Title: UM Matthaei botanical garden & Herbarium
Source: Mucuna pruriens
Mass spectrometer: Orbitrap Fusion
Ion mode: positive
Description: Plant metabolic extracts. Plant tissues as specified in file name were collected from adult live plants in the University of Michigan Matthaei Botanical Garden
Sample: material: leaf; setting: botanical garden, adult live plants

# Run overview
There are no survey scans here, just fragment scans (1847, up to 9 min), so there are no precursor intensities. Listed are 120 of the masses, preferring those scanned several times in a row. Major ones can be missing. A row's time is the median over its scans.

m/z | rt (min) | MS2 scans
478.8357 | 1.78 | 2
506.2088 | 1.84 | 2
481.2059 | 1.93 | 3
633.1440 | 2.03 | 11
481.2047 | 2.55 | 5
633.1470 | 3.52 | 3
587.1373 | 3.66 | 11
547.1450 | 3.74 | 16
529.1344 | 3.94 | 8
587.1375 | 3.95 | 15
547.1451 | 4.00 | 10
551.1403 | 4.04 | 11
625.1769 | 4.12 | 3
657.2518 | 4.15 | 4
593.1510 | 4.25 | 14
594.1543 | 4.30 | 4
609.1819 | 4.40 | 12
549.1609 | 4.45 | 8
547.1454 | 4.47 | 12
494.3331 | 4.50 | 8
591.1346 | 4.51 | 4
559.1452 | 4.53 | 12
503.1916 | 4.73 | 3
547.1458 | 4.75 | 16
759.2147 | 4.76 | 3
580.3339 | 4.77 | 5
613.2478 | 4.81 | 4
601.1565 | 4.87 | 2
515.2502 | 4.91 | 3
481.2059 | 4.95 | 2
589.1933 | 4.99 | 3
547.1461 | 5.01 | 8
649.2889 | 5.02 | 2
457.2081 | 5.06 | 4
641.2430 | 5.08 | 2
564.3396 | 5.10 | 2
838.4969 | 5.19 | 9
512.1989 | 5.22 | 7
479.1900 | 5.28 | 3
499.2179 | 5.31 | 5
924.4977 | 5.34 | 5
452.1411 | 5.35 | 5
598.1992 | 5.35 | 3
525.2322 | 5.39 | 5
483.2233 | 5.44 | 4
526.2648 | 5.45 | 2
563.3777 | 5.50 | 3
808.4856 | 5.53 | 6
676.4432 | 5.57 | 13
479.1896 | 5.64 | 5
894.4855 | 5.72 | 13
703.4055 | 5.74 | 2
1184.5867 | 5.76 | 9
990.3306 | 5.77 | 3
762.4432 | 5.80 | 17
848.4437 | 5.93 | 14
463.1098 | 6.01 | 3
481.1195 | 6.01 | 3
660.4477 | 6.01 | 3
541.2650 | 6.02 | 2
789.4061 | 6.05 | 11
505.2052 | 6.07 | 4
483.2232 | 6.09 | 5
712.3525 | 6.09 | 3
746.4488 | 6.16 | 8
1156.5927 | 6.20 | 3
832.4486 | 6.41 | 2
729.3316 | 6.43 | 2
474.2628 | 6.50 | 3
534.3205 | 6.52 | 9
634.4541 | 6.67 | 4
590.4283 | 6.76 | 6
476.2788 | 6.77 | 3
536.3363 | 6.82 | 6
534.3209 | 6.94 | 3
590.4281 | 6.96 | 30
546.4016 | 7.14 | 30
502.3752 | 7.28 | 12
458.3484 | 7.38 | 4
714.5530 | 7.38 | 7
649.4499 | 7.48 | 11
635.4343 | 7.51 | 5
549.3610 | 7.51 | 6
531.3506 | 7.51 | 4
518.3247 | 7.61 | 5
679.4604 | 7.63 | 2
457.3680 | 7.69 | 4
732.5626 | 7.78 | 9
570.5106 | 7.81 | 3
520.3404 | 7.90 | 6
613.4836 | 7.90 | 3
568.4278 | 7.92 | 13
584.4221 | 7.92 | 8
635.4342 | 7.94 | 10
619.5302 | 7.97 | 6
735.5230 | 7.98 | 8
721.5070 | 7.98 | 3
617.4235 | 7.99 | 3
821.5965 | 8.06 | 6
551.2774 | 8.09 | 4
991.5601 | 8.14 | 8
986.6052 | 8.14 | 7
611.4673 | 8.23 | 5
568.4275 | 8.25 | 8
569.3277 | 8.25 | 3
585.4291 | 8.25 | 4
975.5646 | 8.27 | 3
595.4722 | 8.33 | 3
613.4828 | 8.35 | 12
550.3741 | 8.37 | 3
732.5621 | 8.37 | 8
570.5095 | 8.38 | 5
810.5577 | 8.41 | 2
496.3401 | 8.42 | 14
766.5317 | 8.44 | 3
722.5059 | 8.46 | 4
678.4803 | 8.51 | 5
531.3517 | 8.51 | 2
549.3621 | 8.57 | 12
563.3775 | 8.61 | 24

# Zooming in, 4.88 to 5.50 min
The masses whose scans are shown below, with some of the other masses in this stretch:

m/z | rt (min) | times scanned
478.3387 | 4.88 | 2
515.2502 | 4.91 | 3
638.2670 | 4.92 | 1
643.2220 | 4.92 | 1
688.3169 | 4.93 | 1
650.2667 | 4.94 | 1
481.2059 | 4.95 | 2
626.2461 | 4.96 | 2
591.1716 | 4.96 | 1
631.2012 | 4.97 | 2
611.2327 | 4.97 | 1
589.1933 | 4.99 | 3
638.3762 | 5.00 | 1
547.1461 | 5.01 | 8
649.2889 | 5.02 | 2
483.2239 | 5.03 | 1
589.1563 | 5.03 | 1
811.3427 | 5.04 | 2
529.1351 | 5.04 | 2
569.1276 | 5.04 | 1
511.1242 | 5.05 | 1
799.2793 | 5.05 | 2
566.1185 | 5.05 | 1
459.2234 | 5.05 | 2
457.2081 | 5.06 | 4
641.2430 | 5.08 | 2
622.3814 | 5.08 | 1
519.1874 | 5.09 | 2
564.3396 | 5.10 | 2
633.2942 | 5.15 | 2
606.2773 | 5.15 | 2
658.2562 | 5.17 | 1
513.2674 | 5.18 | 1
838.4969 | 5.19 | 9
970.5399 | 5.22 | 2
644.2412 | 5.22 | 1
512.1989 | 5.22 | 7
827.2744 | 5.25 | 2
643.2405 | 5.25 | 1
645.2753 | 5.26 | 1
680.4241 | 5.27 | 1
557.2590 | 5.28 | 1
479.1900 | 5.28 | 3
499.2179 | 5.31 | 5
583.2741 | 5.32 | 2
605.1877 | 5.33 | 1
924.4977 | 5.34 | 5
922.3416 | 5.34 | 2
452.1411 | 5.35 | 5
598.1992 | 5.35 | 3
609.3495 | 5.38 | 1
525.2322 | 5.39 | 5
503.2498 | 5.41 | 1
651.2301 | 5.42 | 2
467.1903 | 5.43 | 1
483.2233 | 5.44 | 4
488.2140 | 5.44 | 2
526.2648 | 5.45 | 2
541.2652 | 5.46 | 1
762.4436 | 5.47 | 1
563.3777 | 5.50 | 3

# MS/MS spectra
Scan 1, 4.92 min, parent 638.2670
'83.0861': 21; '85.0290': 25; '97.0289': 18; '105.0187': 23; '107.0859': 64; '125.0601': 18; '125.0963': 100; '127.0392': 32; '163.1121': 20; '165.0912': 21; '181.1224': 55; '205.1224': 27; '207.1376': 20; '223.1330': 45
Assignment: Tentative composition C27H44NO16+.
Chance of each structure for C27H40O16 [M+NH4]+:
- 0.11 C=CCc1ccc(OC2OC(COC3OCC(O)C(O)C3O)C(O)C(O)C2OC2OC(CO)C(O)C(O)C2O)c(OC)c1
- 0.89 none of these
Assigned peaks:
- 223.1330: C13H19O3+
- 207.1376: C13H19O2+
- 205.1224: C13H17O2+
- 181.1224: C11H17O2+
- 165.0912: C10H13O2+
- 163.1121: C11H15O+
- 127.0392: C6H7O3+
- 125.0963: C8H13O+
- 125.0601: C7H9O2+
- 107.0859: C8H11+
- 105.0187: C3H5O4+
- 97.0289: C5H5O2+
- 85.0290: C4H5O2+
- 83.0861: C6H11+

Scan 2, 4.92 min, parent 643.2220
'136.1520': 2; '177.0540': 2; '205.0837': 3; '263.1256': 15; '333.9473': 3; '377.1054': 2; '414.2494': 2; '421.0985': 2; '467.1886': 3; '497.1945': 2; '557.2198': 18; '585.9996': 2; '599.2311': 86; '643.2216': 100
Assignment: Tentative composition C27H40NaO16+.
Assigned peaks:
- 643.2216: C27H40NaO16+ (precursor)
- 599.2311: C26H40NaO14+ (CO2 lost)
- 557.2198: C24H38NaO13+ (C3H2O3 lost)
- 263.1256: C13H20NaO4+

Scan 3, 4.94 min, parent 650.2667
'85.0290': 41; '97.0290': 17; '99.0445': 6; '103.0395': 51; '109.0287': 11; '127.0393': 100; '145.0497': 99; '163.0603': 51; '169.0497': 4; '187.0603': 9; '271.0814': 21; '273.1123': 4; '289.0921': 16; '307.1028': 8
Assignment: Ion C28H44NO16+, likely [M+NH4]+ of C28H40O16; structure open. Class: Saccharolipids.
Assigned peaks:
- 307.1028: C12H19O9+
- 289.0921: C12H17O8+
- 273.1123: C16H17O4+
- 271.0814: C12H15O7+
- 187.0603: C8H11O5+
- 169.0497: C8H9O4+
- 163.0603: C6H11O5+
- 145.0497: C6H9O4+
- 127.0393: C6H7O3+
- 109.0287: C6H5O2+
- 103.0395: C4H7O3+
- 99.0445: C5H7O2+
- 97.0290: C5H5O2+
- 85.0290: C4H5O2+

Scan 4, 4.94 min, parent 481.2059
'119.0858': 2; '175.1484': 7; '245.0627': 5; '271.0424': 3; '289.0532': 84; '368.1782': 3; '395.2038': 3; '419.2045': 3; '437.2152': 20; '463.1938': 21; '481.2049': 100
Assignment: Ion C22H34NaO10+, likely [M+Na]+ of C22H34O10; structure open.
Chance of each structure for C22H34O10 [M+Na]+:
- 0.10 CC1=CC(O)CC(C)(C)C1C=CC(C)OC1OC(COC(=O)CC(=O)O)C(O)C(O)C1O (in silico)
- 0.04 CC1=C(C=CC(C)O)C(C)(C)CC(OC2OC(COC(=O)CC(=O)O)C(O)C(O)C2O)C1 (in silico)
- 0.86 none of these
Assigned peaks:
- 481.2049: C22H34NaO10+ (precursor)
- 463.1938: C22H32NaO9+ (H2O lost)
- 437.2152: C21H34NaO8+ (CO2 lost)
- 419.2045: C21H32NaO7+ (CH2O3 lost)
- 289.0532: C9H14NaO9+
- 245.0627: C8H14NaO7+
- 175.1484: C13H19+

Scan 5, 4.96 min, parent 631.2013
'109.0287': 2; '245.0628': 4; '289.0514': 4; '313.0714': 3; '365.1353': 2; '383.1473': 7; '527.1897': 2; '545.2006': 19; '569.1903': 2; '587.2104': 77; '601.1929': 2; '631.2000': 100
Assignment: Ion C29H36NaO14+, likely [M+Na]+ of C29H36O14; structure open.
Assigned peaks:
- 631.2000: C29H36NaO14+ (precursor)
- 587.2104: C28H36NaO12+ (CO2 lost)
- 545.2006: C26H34NaO11+ (C3H2O3 lost)
- 383.1473: C20H24NaO6+
- 245.0628: C8H14NaO7+

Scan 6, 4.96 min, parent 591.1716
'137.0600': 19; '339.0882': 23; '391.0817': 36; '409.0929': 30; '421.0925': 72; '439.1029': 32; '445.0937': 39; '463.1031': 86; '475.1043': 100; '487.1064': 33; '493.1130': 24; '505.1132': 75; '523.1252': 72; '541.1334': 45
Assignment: Tentative composition C28H31O14+.
Assigned peaks:
- 541.1334: C27H25O12+
- 523.1252: C27H23O11+
- 505.1132: C27H21O10+
- 493.1130: C26H21O10+
- 475.1043: C26H19O9+
- 463.1031: C25H19O9+
- 445.0937: C25H17O8+
- 439.1029: C23H19O9+
- 409.0929: C22H17O8+
- 137.0600: C8H9O2+

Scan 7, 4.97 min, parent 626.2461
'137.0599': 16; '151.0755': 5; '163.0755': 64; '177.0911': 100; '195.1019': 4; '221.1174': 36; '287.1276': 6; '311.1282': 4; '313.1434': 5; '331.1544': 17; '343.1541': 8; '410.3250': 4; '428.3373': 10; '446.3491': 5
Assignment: Elutes with scan 5, and the two masses fit one molecule, C29H36O14, as [M+Na]+ there and [M+NH4]+ here. The ion is then C29H40NO14+.
Chance of each structure for C29H36O14 [M+NH4]+:
- 0.19 COc1cc(C2Oc3c(OC)cc(CCCO)cc3C2COC2OC(COC(=O)CC(=O)O)C(O)C(O)C2O)ccc1O (in silico)
- 0.81 none of these
Assigned peaks:
- 343.1541: C20H23O5+
- 331.1544: C19H23O5+
- 313.1434: C19H21O4+
- 287.1276: C17H19O4+
- 221.1174: C13H17O3+
- 177.0911: C11H13O2+
- 163.0755: C10H11O2+
- 151.0755: C9H11O2+
- 137.0599: C8H9O2+

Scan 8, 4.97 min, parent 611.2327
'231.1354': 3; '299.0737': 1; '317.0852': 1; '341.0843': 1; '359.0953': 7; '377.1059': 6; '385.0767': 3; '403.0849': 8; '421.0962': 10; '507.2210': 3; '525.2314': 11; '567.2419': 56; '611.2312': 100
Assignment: Ion C27H40NaO14+, likely [M+Na]+ of C27H40O14; structure open.
Chance of each structure for C27H40O14 [M+Na]+:
- 0.20 CC1=CC(=O)CC(C)(C)C1C=CC(C)OC1OC(COC(=O)CC(=O)O)C(O)C(O)C1OC1OCC(O)(CO)C1O (in silico)
- 0.80 none of these
Assigned peaks:
- 611.2312: C27H40NaO14+ (precursor)
- 567.2419: C26H40NaO12+ (CO2 lost)
- 525.2314: C24H38NaO11+ (C3H2O3 lost)
- 507.2210: C24H36NaO10+
- 421.0962: C14H22NaO13+
- 403.0849: C14H20NaO12+
- 385.0767: C16H17O11+
- 377.1059: C13H22NaO11+
- 359.0953: C13H20NaO10+
- 231.1354: C13H20NaO2+

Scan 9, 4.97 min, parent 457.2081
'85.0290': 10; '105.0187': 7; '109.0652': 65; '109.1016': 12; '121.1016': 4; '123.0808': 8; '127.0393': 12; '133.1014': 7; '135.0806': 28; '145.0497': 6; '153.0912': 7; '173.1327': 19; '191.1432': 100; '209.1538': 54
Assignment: Composition C22H33O10+; not identified further.
Assigned peaks:
- 209.1538: C13H21O2+
- 191.1432: C13H19O+
- 173.1327: C13H17+
- 153.0912: C9H13O2+
- 145.0497: C6H9O4+
- 135.0806: C9H11O+
- 133.1014: C10H13+
- 127.0393: C6H7O3+
- 123.0808: C8H11O+
- 121.1016: C9H13+
- 109.1016: C8H13+
- 109.0652: C7H9O+
- 105.0187: C3H5O4+
- 85.0290: C4H5O2+

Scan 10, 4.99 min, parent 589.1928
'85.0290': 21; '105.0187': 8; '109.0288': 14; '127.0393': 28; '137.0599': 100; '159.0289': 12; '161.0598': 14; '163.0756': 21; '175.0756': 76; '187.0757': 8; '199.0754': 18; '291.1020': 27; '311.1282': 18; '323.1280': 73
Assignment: Composition C29H33O13+; not identified further.
Assigned peaks:
- 323.1280: C20H19O4+
- 311.1282: C19H19O4+
- 291.1020: C19H15O3+
- 199.0754: C13H11O2+
- 187.0757: C12H11O2+
- 175.0756: C11H11O2+
- 163.0756: C10H11O2+
- 161.0598: C10H9O2+
- 159.0289: C6H7O5+
- 137.0599: C8H9O2+
- 127.0393: C6H7O3+
- 109.0288: C6H5O2+
- 105.0187: C3H5O4+
- 85.0290: C4H5O2+

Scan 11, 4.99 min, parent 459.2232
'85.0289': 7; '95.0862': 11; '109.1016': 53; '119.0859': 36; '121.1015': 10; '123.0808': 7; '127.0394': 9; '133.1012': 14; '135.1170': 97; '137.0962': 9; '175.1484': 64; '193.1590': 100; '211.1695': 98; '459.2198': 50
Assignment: Tentatively CC1=CC(=O)CC(C)(C)C1CCC(C)OC1OC(COC(=O)CC(=O)O)C(O)C(O)C1O or a related isomer (C22H34O10, [M+H]+). Class: Fatty Acyls.
Assigned peaks:
- 459.2198: C22H35O10+ (precursor)
- 211.1695: C13H23O2+
- 193.1590: C13H21O+
- 175.1484: C13H19+
- 137.0962: C9H13O+
- 135.1170: C10H15+
- 133.1012: C10H13+
- 127.0394: C6H7O3+
- 123.0808: C8H11O+
- 121.1015: C9H13+
- 119.0859: C9H11+
- 109.1016: C8H13+
- 95.0862: C7H11+
- 85.0289: C4H5O2+

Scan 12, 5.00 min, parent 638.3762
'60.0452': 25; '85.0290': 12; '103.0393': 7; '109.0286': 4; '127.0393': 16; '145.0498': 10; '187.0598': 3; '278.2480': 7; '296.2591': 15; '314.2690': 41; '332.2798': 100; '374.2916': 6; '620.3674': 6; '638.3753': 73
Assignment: Ion C30H56NO13+, likely [M+H]+ of C30H55NO13; structure open. Class: Saccharolipids.
Assigned peaks:
- 638.3753: C30H56NO13+ (precursor)
- 374.2916: C20H40NO5+
- 332.2798: C18H38NO4+
- 314.2690: C18H36NO3+
- 296.2591: C18H34NO2+
- 278.2480: C18H32NO+
- 145.0498: C6H9O4+
- 127.0393: C6H7O3+
- 103.0393: C4H7O3+
- 85.0290: C4H5O2+
- 60.0452: C2H6NO+

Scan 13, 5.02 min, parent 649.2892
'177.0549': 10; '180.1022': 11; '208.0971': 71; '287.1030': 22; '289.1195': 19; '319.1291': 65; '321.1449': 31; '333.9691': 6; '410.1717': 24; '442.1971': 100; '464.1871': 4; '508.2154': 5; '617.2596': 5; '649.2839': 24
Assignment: Formula candidates: C37H42N2NaO7+, score 0.09.

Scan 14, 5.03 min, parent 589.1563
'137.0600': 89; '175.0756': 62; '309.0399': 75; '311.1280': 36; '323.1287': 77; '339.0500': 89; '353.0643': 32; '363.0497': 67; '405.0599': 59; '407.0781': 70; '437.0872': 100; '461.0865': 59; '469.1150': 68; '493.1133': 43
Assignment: Tentative composition C28H29O14+. A better scan would help confirm this.
Assigned peaks:
- 493.1133: C26H21O10+
- 469.1150: C24H21O10+
- 461.0865: C25H17O9+
- 437.0872: C23H17O9+
- 407.0781: C22H15O8+
- 363.0497: C20H11O7+
- 339.0500: C18H11O7+
- 323.1287: C20H19O4+
- 311.1280: C19H19O4+
- 309.0399: C17H9O6+
- 175.0756: C11H11O2+
- 137.0600: C8H9O2+

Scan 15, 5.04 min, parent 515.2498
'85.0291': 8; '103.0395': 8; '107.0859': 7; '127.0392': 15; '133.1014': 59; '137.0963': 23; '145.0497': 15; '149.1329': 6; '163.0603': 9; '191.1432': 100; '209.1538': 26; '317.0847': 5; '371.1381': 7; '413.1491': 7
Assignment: Ion C25H39O11+, likely [M+H]+ of C25H38O11; structure open.
Chance of each structure for C25H38O11 [M+H]+:
- 0.09 CC1=CC(=O)CC(C)(C)C1C=CC(C)OC1OC(CO)C(O)C(OC(=O)CC(C)(O)CC(=O)O)C1O (in silico)
- 0.09 CC1=CC(=O)CC(C)(C)C1C=CC(C)OC1OC(COC(=O)CC(C)(O)CC(=O)O)C(O)C(O)C1O (in silico)
- 0.82 none of these
Assigned peaks:
- 209.1538: C13H21O2+
- 191.1432: C13H19O+
- 163.0603: C6H11O5+
- 149.1329: C11H17+
- 145.0497: C6H9O4+
- 137.0963: C9H13O+
- 133.1014: C10H13+
- 127.0392: C6H7O3+
- 107.0859: C8H11+
- 103.0395: C4H7O3+
- 85.0291: C4H5O2+

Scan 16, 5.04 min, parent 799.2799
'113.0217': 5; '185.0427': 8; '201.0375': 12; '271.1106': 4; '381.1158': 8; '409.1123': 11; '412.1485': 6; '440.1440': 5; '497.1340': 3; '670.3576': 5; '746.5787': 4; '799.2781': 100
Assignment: Ion C38H48NaO17+, likely [M+Na]+ of C38H48O17; structure open. A better scan would help confirm this.
Assigned peaks:
- 799.2781: C38H48NaO17+ (precursor)
- 440.1440: C22H25NaO8+•
- 412.1485: C21H25NaO7+•
- 381.1158: C16H22NaO9+
- 271.1106: C18H16NaO+
- 201.0375: C6H10NaO6+
- 185.0427: C6H10NaO5+
- 113.0217: C3H6NaO3+

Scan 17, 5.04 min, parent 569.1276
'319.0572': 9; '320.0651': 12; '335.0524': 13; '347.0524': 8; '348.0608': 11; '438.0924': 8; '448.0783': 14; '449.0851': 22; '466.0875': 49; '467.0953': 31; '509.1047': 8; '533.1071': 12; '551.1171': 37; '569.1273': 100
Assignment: Ion C26H26NaO13+, likely [M+Na]+ of C26H26O13; structure open.
Assigned peaks:
- 569.1273: C26H26NaO13+ (precursor)
- 551.1171: C26H24NaO12+ (H2O lost)
- 509.1047: C24H22NaO11+ (C2H4O2 lost)
- 467.0953: C22H20NaO10+
- 466.0875: C22H19NaO10+•
- 449.0851: C22H18NaO9+
- 438.0924: C21H19NaO9+•
- 348.0608: C18H13NaO6+•
- 347.0524: C18H12NaO6+
- 335.0524: C17H12NaO6+
- 320.0651: C17H13NaO5+•
- 319.0572: C17H12NaO5+

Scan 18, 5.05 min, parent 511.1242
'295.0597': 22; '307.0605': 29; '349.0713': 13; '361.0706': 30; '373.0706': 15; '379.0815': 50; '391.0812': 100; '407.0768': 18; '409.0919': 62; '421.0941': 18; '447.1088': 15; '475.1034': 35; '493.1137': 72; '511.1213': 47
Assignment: Composition C26H23O11+; not identified further. Possibly formed in the source.
Assigned peaks:
- 511.1213: C26H23O11+ (precursor)
- 493.1137: C26H21O10+ (H2O lost)
- 475.1034: C26H19O9+ (2 H2O lost)
- 447.1088: C25H19O8+ (CH2O2 + H2O lost)
- 409.0919: C22H17O8+
- 407.0768: C22H15O8+
- 391.0812: C22H15O7+
- 379.0815: C21H15O7+
- 373.0706: C22H13O6+
- 361.0706: C21H13O6+
- 349.0713: C20H13O6+
- 307.0605: C18H11O5+
- 295.0597: C17H11O5+

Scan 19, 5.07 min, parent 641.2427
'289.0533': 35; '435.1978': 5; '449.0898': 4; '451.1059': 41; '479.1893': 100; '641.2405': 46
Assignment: Tentative composition C30H41O15+. A better scan would help confirm this.

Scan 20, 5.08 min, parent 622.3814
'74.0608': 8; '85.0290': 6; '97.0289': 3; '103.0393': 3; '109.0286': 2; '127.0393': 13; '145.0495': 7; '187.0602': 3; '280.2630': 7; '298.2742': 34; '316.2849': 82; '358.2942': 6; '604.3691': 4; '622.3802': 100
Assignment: Tentative composition C30H56NO12+. A better scan would help confirm this.
Assigned peaks:
- 622.3802: C30H56NO12+ (precursor)
- 604.3691: C30H54NO11+ (H2O lost)
- 316.2849: C18H38NO3+
- 298.2742: C18H36NO2+
- 280.2630: C18H34NO+
- 145.0495: C6H9O4+
- 127.0393: C6H7O3+
- 85.0290: C4H5O2+
- 74.0608: C3H8NO+

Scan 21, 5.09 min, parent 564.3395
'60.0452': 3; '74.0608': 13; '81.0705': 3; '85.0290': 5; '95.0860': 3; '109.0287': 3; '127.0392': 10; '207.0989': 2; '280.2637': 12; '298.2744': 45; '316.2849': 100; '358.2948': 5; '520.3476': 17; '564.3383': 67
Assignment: Tentative composition C27H50NO11+.
Assigned peaks:
- 564.3383: C27H50NO11+ (precursor)
- 520.3476: C26H50NO9+ (CO2 lost)
- 358.2948: C20H40NO4+
- 316.2849: C18H38NO3+
- 298.2744: C18H36NO2+
- 280.2637: C18H34NO+
- 127.0392: C6H7O3+
- 85.0290: C4H5O2+
- 74.0608: C3H8NO+

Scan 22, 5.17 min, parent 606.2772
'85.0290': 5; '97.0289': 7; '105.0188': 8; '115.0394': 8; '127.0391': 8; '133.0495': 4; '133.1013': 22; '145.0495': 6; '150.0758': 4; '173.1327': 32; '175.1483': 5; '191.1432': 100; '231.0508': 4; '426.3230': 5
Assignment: Ion C27H44NO14+, likely [M+NH4]+ of C27H40O14; structure open.
Assigned peaks:
- 231.0508: C9H11O7+
- 191.1432: C13H19O+
- 175.1483: C13H19+
- 173.1327: C13H17+
- 150.0758: C5H12NO4+
- 145.0495: C6H9O4+
- 133.1013: C10H13+
- 133.0495: C5H9O4+
- 127.0391: C6H7O3+
- 115.0394: C5H7O3+
- 105.0188: C3H5O4+
- 97.0289: C5H5O2+
- 85.0290: C4H5O2+

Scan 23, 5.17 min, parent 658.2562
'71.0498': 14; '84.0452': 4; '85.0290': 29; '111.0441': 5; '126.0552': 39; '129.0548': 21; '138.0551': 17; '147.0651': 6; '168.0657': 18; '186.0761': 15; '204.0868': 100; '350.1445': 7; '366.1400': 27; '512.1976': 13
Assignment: Tentatively Glycan Le-Y Tetra, CC(=O)NC1C(O)OC(CO)C(OC2OC(CO)C(O)C(O)C2OC2OC(C)C(O)C(O)C2O)C1OC1OC(C)C(O)C(O)C1O or a related isomer (C26H45NO19, [M+H-H2O]+). Class: Organooxygen compounds.
Chance of each structure for C26H45NO19 [M+H-H2O]+:
- 0.07 Glycan Le-Y Tetra, CC(=O)NC1C(O)OC(CO)C(OC2OC(CO)C(O)C(O)C2OC2OC(C)C(O)C(O)C2O)C1OC1OC(C)C(O)C(O)C1O
- 0.04 Glycan Le-b Tetra, CC(=O)NC1C(O)OC(CO)C(OC2OC(C)C(O)C(O)C2O)C1OC1OC(CO)C(O)C(O)C1OC1OC(C)C(O)C(O)C1O
- 0.89 none of these
Assigned peaks:
- 512.1976: C20H34NO14+
- 366.1400: C14H24NO10+
- 350.1445: C14H24NO9+
- 204.0868: C8H14NO5+
- 186.0761: C8H12NO4+
- 168.0657: C8H10NO3+
- 147.0651: C6H11O4+
- 138.0551: C7H8NO2+
- 129.0548: C6H9O3+
- 126.0552: C6H8NO2+
- 111.0441: C6H7O2+
- 85.0290: C4H5O2+
- 71.0498: C4H7O+

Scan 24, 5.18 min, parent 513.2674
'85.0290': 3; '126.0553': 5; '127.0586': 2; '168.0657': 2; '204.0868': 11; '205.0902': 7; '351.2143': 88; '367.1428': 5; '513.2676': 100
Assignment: Neutral losses: C6H10O5 to 351.2143. Small ions: 126.0553 C6H8NO2+.

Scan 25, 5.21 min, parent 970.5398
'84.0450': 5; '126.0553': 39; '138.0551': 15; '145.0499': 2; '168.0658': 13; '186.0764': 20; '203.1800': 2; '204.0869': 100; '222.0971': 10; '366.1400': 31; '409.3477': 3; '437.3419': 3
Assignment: Composition C49H80NO18+; not identified further.
Assigned peaks:
- 366.1400: C14H24NO10+
- 222.0971: C8H16NO6+
- 204.0869: C8H14NO5+
- 186.0764: C8H12NO4+
- 168.0658: C8H10NO3+
- 138.0551: C7H8NO2+
- 126.0553: C6H8NO2+
- 84.0450: C4H6NO+

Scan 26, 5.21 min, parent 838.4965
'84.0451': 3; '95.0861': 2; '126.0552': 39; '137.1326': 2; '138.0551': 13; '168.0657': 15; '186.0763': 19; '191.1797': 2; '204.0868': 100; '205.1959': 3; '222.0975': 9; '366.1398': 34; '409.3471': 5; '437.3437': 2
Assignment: Composition C44H72NO14+; not identified further.
Assigned peaks:
- 409.3471: C29H45O+
- 366.1398: C14H24NO10+
- 222.0975: C8H16NO6+
- 204.0868: C8H14NO5+
- 186.0763: C8H12NO4+
- 168.0657: C8H10NO3+
- 138.0551: C7H8NO2+
- 126.0552: C6H8NO2+

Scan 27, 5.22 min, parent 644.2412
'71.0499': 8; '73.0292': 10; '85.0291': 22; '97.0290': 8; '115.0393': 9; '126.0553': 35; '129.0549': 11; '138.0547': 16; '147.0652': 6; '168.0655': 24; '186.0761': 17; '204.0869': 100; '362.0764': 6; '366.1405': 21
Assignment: Composition C25H42NO18+; not identified further. Class: Organooxygen compounds.
Assigned peaks:
- 366.1405: C14H24NO10+
- 204.0869: C8H14NO5+
- 186.0761: C8H12NO4+
- 168.0655: C8H10NO3+
- 147.0652: C6H11O4+
- 138.0547: C7H8NO2+
- 129.0549: C6H9O3+
- 126.0553: C6H8NO2+
- 115.0393: C5H7O3+
- 97.0290: C5H5O2+
- 85.0291: C4H5O2+
- 73.0292: C3H5O2+
- 71.0499: C4H7O+

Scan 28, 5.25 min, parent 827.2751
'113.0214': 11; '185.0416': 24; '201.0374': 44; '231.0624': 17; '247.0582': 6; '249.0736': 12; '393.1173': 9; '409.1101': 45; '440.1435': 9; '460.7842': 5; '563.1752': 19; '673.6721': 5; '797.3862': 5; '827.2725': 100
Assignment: Ion C39H48NaO18+, likely [M+Na]+ of C39H48O18; structure open.
Assigned peaks:
- 827.2725: C39H48NaO18+ (precursor)
- 440.1435: C22H25NaO8+•
- 409.1101: C17H22NaO10+
- 249.0736: C11H14NaO5+
- 247.0582: C11H12NaO5+
- 231.0624: C11H12NaO4+
- 201.0374: C6H10NaO6+
- 185.0416: C6H10NaO5+
- 113.0214: C3H6NaO3+

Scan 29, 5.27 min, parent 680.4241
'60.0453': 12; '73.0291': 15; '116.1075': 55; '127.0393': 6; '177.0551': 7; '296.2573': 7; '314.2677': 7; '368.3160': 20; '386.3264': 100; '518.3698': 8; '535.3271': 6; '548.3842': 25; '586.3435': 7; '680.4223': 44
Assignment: Small ions: 127.0393 C6H7O3+, 116.1075 C6H14NO+, 73.0291 C3H5O2+.

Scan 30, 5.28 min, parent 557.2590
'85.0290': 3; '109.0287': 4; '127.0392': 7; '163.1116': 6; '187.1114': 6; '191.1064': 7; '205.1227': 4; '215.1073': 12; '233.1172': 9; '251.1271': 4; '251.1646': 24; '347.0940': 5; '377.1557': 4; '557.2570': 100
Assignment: Tentative composition C27H41O12+.
Assigned peaks:
- 557.2570: C27H41O12+ (precursor)
- 251.1646: C15H23O3+
- 233.1172: C14H17O3+
- 215.1073: C14H15O2+
- 205.1227: C13H17O2+
- 191.1064: C12H15O2+
- 187.1114: C13H15O+
- 163.1116: C11H15O+
- 127.0392: C6H7O3+
- 109.0287: C6H5O2+
- 85.0290: C4H5O2+

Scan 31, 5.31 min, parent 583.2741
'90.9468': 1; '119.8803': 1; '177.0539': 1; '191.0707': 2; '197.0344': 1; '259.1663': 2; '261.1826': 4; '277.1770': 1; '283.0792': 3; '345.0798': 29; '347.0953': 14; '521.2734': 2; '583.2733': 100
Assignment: Ion C27H44NaO12+, likely [M+Na]+ of C27H44O12; structure open. A better scan would help confirm this.
Assigned peaks:
- 583.2733: C27H44NaO12+ (precursor)
- 521.2734: C26H42NaO9+ (CH2O3 lost)
- 347.0953: C12H20NaO10+
- 345.0798: C12H18NaO10+
- 283.0792: C11H16NaO7+
- 261.1826: C15H26NaO2+
- 259.1663: C15H24NaO2+
- 191.0707: C11H11O3+

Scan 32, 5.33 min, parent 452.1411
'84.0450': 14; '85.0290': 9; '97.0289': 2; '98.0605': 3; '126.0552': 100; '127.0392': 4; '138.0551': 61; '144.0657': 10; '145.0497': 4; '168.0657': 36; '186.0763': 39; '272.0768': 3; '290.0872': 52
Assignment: Composition C17H26NO13+; not identified further. Class: Organooxygen compounds.
Assigned peaks:
- 290.0872: C11H16NO8+
- 186.0763: C8H12NO4+
- 168.0657: C8H10NO3+
- 144.0657: C6H10NO3+
- 138.0551: C7H8NO2+
- 127.0392: C6H7O3+
- 126.0552: C6H8NO2+
- 85.0290: C4H5O2+
- 84.0450: C4H6NO+

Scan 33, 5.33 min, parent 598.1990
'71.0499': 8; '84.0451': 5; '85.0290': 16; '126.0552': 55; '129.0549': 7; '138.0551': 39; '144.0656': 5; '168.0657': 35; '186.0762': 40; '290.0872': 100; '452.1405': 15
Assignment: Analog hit: Glycan Le-A Trisaccharide | CC(=O)NC1C(O)OC(CO)C(OC2OC(C)C(O)C(O)C2O)C1OC1OC(CO)C(O)C(O)C1O | [M+H-H2O]+ | delta +86.0004 | +C3H2O3. 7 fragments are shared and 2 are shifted. Ion formula C23H36NO17+. The scaffold is a hypothesis.
Assigned peaks:
- 452.1405: C17H26NO13+
- 290.0872: C11H16NO8+
- 186.0762: C8H12NO4+
- 168.0657: C8H10NO3+
- 144.0656: C6H10NO3+
- 138.0551: C7H8NO2+
- 126.0552: C6H8NO2+

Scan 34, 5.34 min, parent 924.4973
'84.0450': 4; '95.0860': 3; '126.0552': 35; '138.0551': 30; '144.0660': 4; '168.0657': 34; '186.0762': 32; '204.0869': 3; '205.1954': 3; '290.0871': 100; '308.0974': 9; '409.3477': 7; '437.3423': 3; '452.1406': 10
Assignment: Composition C47H74NO17+; not identified further.
Assigned peaks:
- 452.1406: C17H26NO13+
- 409.3477: C29H45O+
- 308.0974: C11H18NO9+
- 290.0871: C11H16NO8+
- 186.0762: C8H12NO4+
- 168.0657: C8H10NO3+
- 138.0551: C7H8NO2+
- 126.0552: C6H8NO2+

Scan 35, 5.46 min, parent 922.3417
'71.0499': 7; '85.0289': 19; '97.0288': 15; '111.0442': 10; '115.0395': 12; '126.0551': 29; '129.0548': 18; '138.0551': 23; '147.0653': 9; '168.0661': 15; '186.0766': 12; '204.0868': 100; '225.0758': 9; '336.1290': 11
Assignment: Tentative composition C36H60NO26+.
Assigned peaks:
- 336.1290: C13H22NO9+
- 225.0758: C11H13O5+
- 204.0868: C8H14NO5+
- 186.0766: C8H12NO4+
- 168.0661: C8H10NO3+
- 147.0653: C6H11O4+
- 138.0551: C7H8NO2+
- 129.0548: C6H9O3+
- 126.0551: C6H8NO2+
- 115.0395: C5H7O3+
- 111.0442: C6H7O2+
- 97.0288: C5H5O2+
- 85.0289: C4H5O2+
- 71.0499: C4H7O+

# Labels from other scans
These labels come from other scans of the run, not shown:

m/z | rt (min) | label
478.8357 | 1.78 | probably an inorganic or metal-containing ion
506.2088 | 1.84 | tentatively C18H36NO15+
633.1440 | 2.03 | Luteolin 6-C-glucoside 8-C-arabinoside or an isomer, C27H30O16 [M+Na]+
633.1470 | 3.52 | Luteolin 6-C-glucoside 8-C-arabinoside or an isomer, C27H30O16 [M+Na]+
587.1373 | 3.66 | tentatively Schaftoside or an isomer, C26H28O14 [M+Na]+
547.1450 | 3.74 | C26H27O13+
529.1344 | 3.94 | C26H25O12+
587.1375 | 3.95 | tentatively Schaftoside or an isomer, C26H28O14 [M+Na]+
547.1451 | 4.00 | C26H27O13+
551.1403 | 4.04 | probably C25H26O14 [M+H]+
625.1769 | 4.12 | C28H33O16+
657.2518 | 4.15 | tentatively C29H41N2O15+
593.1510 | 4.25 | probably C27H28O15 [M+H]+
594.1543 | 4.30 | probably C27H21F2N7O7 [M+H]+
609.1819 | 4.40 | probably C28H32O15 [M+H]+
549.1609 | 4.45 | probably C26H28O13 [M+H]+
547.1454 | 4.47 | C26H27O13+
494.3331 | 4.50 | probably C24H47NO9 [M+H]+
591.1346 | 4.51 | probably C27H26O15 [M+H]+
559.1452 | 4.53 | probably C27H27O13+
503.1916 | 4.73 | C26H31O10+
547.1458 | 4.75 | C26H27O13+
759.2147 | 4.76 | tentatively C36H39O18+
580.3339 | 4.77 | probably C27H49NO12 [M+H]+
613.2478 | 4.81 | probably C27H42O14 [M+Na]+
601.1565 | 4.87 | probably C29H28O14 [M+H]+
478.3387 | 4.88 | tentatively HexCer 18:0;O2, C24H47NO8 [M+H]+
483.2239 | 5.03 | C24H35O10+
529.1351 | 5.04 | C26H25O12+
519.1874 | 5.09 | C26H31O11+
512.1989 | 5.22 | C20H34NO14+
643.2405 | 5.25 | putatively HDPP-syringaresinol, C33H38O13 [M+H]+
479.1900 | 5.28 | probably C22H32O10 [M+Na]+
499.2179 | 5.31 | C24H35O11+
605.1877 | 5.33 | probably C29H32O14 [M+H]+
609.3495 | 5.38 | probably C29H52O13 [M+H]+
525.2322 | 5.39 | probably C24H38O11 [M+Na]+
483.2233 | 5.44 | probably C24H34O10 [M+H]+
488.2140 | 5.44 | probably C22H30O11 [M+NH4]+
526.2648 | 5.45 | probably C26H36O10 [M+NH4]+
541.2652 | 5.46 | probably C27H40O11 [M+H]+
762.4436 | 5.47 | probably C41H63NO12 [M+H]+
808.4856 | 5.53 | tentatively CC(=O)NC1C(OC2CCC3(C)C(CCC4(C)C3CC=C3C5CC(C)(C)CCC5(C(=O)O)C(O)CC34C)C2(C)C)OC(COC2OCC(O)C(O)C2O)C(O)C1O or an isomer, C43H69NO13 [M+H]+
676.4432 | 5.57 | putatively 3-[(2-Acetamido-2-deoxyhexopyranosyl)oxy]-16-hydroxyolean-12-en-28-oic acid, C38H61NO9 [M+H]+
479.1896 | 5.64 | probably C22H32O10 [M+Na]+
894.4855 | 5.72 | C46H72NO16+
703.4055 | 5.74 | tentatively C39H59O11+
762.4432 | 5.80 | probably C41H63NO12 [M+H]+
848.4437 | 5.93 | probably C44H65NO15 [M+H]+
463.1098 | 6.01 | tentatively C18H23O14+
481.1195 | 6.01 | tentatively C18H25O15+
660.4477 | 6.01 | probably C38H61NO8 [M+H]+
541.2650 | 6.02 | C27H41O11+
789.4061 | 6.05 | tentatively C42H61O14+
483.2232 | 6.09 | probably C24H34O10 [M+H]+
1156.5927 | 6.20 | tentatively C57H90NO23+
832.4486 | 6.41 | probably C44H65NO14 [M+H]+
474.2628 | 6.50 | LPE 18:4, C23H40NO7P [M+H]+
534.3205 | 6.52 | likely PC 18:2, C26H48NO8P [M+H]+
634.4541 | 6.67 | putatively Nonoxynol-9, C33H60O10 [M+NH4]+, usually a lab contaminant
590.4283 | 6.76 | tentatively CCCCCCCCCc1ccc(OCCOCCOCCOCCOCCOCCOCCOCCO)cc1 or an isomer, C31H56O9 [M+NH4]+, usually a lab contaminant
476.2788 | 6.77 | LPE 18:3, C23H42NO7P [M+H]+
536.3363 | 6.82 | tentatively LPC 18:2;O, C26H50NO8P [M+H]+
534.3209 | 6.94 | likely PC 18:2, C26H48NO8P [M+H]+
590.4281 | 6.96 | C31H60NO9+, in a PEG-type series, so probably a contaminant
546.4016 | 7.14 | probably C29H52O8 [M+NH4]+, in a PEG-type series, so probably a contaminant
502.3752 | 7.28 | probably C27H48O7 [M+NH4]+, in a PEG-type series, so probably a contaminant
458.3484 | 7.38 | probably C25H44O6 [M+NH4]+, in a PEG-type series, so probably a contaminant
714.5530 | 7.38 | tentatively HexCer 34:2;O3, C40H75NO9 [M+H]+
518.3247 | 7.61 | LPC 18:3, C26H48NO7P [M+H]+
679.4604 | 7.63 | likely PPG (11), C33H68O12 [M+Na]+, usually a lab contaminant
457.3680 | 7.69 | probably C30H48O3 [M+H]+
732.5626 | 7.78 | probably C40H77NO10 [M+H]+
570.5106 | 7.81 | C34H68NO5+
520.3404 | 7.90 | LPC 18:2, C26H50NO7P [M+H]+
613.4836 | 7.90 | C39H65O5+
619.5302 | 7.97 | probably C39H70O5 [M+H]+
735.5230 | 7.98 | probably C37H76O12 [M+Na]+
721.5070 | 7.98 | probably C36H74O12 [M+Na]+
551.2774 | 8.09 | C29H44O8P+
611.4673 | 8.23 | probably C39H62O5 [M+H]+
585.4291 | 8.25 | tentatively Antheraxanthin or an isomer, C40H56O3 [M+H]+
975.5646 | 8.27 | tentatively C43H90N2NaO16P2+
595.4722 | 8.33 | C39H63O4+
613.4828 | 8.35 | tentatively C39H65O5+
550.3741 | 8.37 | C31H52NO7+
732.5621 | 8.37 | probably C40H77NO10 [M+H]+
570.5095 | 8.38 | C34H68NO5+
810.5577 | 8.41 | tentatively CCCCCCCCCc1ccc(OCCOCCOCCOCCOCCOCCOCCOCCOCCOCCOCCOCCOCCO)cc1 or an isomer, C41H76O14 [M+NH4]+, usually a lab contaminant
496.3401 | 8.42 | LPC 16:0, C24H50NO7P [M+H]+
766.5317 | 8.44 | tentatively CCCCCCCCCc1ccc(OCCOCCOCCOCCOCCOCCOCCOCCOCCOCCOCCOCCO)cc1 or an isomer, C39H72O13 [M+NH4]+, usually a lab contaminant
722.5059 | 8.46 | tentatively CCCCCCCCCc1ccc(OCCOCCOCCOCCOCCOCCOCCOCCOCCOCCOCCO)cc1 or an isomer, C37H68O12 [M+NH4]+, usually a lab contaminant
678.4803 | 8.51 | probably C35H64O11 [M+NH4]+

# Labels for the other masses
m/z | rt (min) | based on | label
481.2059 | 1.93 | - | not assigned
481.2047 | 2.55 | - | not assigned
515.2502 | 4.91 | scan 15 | probably C25H38O11 [M+H]+
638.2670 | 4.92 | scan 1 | tentatively C27H44NO16+
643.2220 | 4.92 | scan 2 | tentatively C27H40NaO16+
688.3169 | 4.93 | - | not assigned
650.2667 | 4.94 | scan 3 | probably C28H40O16 [M+NH4]+
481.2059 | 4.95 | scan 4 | probably C22H34O10 [M+Na]+
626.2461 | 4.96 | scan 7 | probably C29H36O14 [M+NH4]+
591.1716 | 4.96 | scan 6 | tentatively C28H31O14+
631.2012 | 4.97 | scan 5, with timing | probably [M+Na]+ of the molecule that gives 626.2461 (C29H36O14)
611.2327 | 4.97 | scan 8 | probably C27H40O14 [M+Na]+
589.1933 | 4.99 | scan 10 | C29H33O13+
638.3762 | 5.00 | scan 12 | probably C30H55NO13 [M+H]+
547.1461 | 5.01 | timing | probably [M+H]+ of the molecule that gives 569.1276 (C26H26O13)
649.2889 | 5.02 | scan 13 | not assigned
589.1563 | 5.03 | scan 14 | tentatively C28H29O14+
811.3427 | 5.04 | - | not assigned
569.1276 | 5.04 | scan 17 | probably C26H26O13 [M+Na]+
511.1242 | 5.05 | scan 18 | C26H23O11+
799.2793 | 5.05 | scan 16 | probably C38H48O17 [M+Na]+
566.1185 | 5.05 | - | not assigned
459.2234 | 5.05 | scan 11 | tentatively CC1=CC(=O)CC(C)(C)C1CCC(C)OC1OC(COC(=O)CC(=O)O)C(O)C(O)C1O or an isomer, C22H34O10 [M+H]+
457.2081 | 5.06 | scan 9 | C22H33O10+
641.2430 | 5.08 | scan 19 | tentatively C30H41O15+
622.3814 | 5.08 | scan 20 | tentatively C30H56NO12+
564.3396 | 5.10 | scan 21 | tentatively C27H50NO11+
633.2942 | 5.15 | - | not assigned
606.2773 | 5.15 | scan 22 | probably C27H40O14 [M+NH4]+
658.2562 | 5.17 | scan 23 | tentatively Glycan Le-Y Tetra or an isomer, C26H45NO19 [M+H-H2O]+
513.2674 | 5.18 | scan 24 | not assigned
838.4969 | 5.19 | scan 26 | C44H72NO14+
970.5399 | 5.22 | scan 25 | C49H80NO18+
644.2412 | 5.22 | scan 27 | C25H42NO18+
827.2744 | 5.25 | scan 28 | probably C39H48O18 [M+Na]+
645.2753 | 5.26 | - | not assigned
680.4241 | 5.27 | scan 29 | not assigned
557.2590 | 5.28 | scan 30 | tentatively C27H41O12+
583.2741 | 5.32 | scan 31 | probably C27H44O12 [M+Na]+
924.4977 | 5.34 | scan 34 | C47H74NO17+
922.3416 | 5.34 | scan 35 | tentatively C36H60NO26+
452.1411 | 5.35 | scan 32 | C17H26NO13+
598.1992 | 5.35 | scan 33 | C23H36NO17+
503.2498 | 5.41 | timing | probably [M+H]+ of the molecule that gives 525.2322 (C24H38O11)
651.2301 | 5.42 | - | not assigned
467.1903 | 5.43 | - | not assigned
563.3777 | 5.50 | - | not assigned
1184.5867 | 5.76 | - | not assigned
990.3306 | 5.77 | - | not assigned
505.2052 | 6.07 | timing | probably [M+Na]+ of the molecule that gives 483.2232 (C24H34O10)
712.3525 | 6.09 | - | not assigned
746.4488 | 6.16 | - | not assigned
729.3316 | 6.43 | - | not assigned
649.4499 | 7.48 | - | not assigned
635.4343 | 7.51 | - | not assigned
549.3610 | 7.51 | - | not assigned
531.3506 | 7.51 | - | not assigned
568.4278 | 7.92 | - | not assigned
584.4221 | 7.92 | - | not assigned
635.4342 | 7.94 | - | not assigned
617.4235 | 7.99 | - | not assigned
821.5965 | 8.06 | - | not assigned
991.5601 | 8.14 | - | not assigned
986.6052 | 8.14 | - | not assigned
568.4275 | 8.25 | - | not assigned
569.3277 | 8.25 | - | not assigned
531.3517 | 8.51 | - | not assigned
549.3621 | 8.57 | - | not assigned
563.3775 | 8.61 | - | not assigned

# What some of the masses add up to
- At 4.96 min, 2 masses probably come from one molecule, C29H36O14: 626.2461 [M+NH4]+ and 631.2012 [M+Na]+.
- At 5.04 min, 2 masses probably come from one molecule, C26H26O13: 569.1276 [M+Na]+ and 547.1461 [M+H]+.
- At 5.39 min, 2 masses probably come from one molecule, C24H38O11: 525.2322 [M+Na]+ and 503.2498 [M+H]+.
- At 6.09 min, 2 masses probably come from one molecule, C24H34O10: 483.2232 [M+H]+ and 505.2052 [M+Na]+.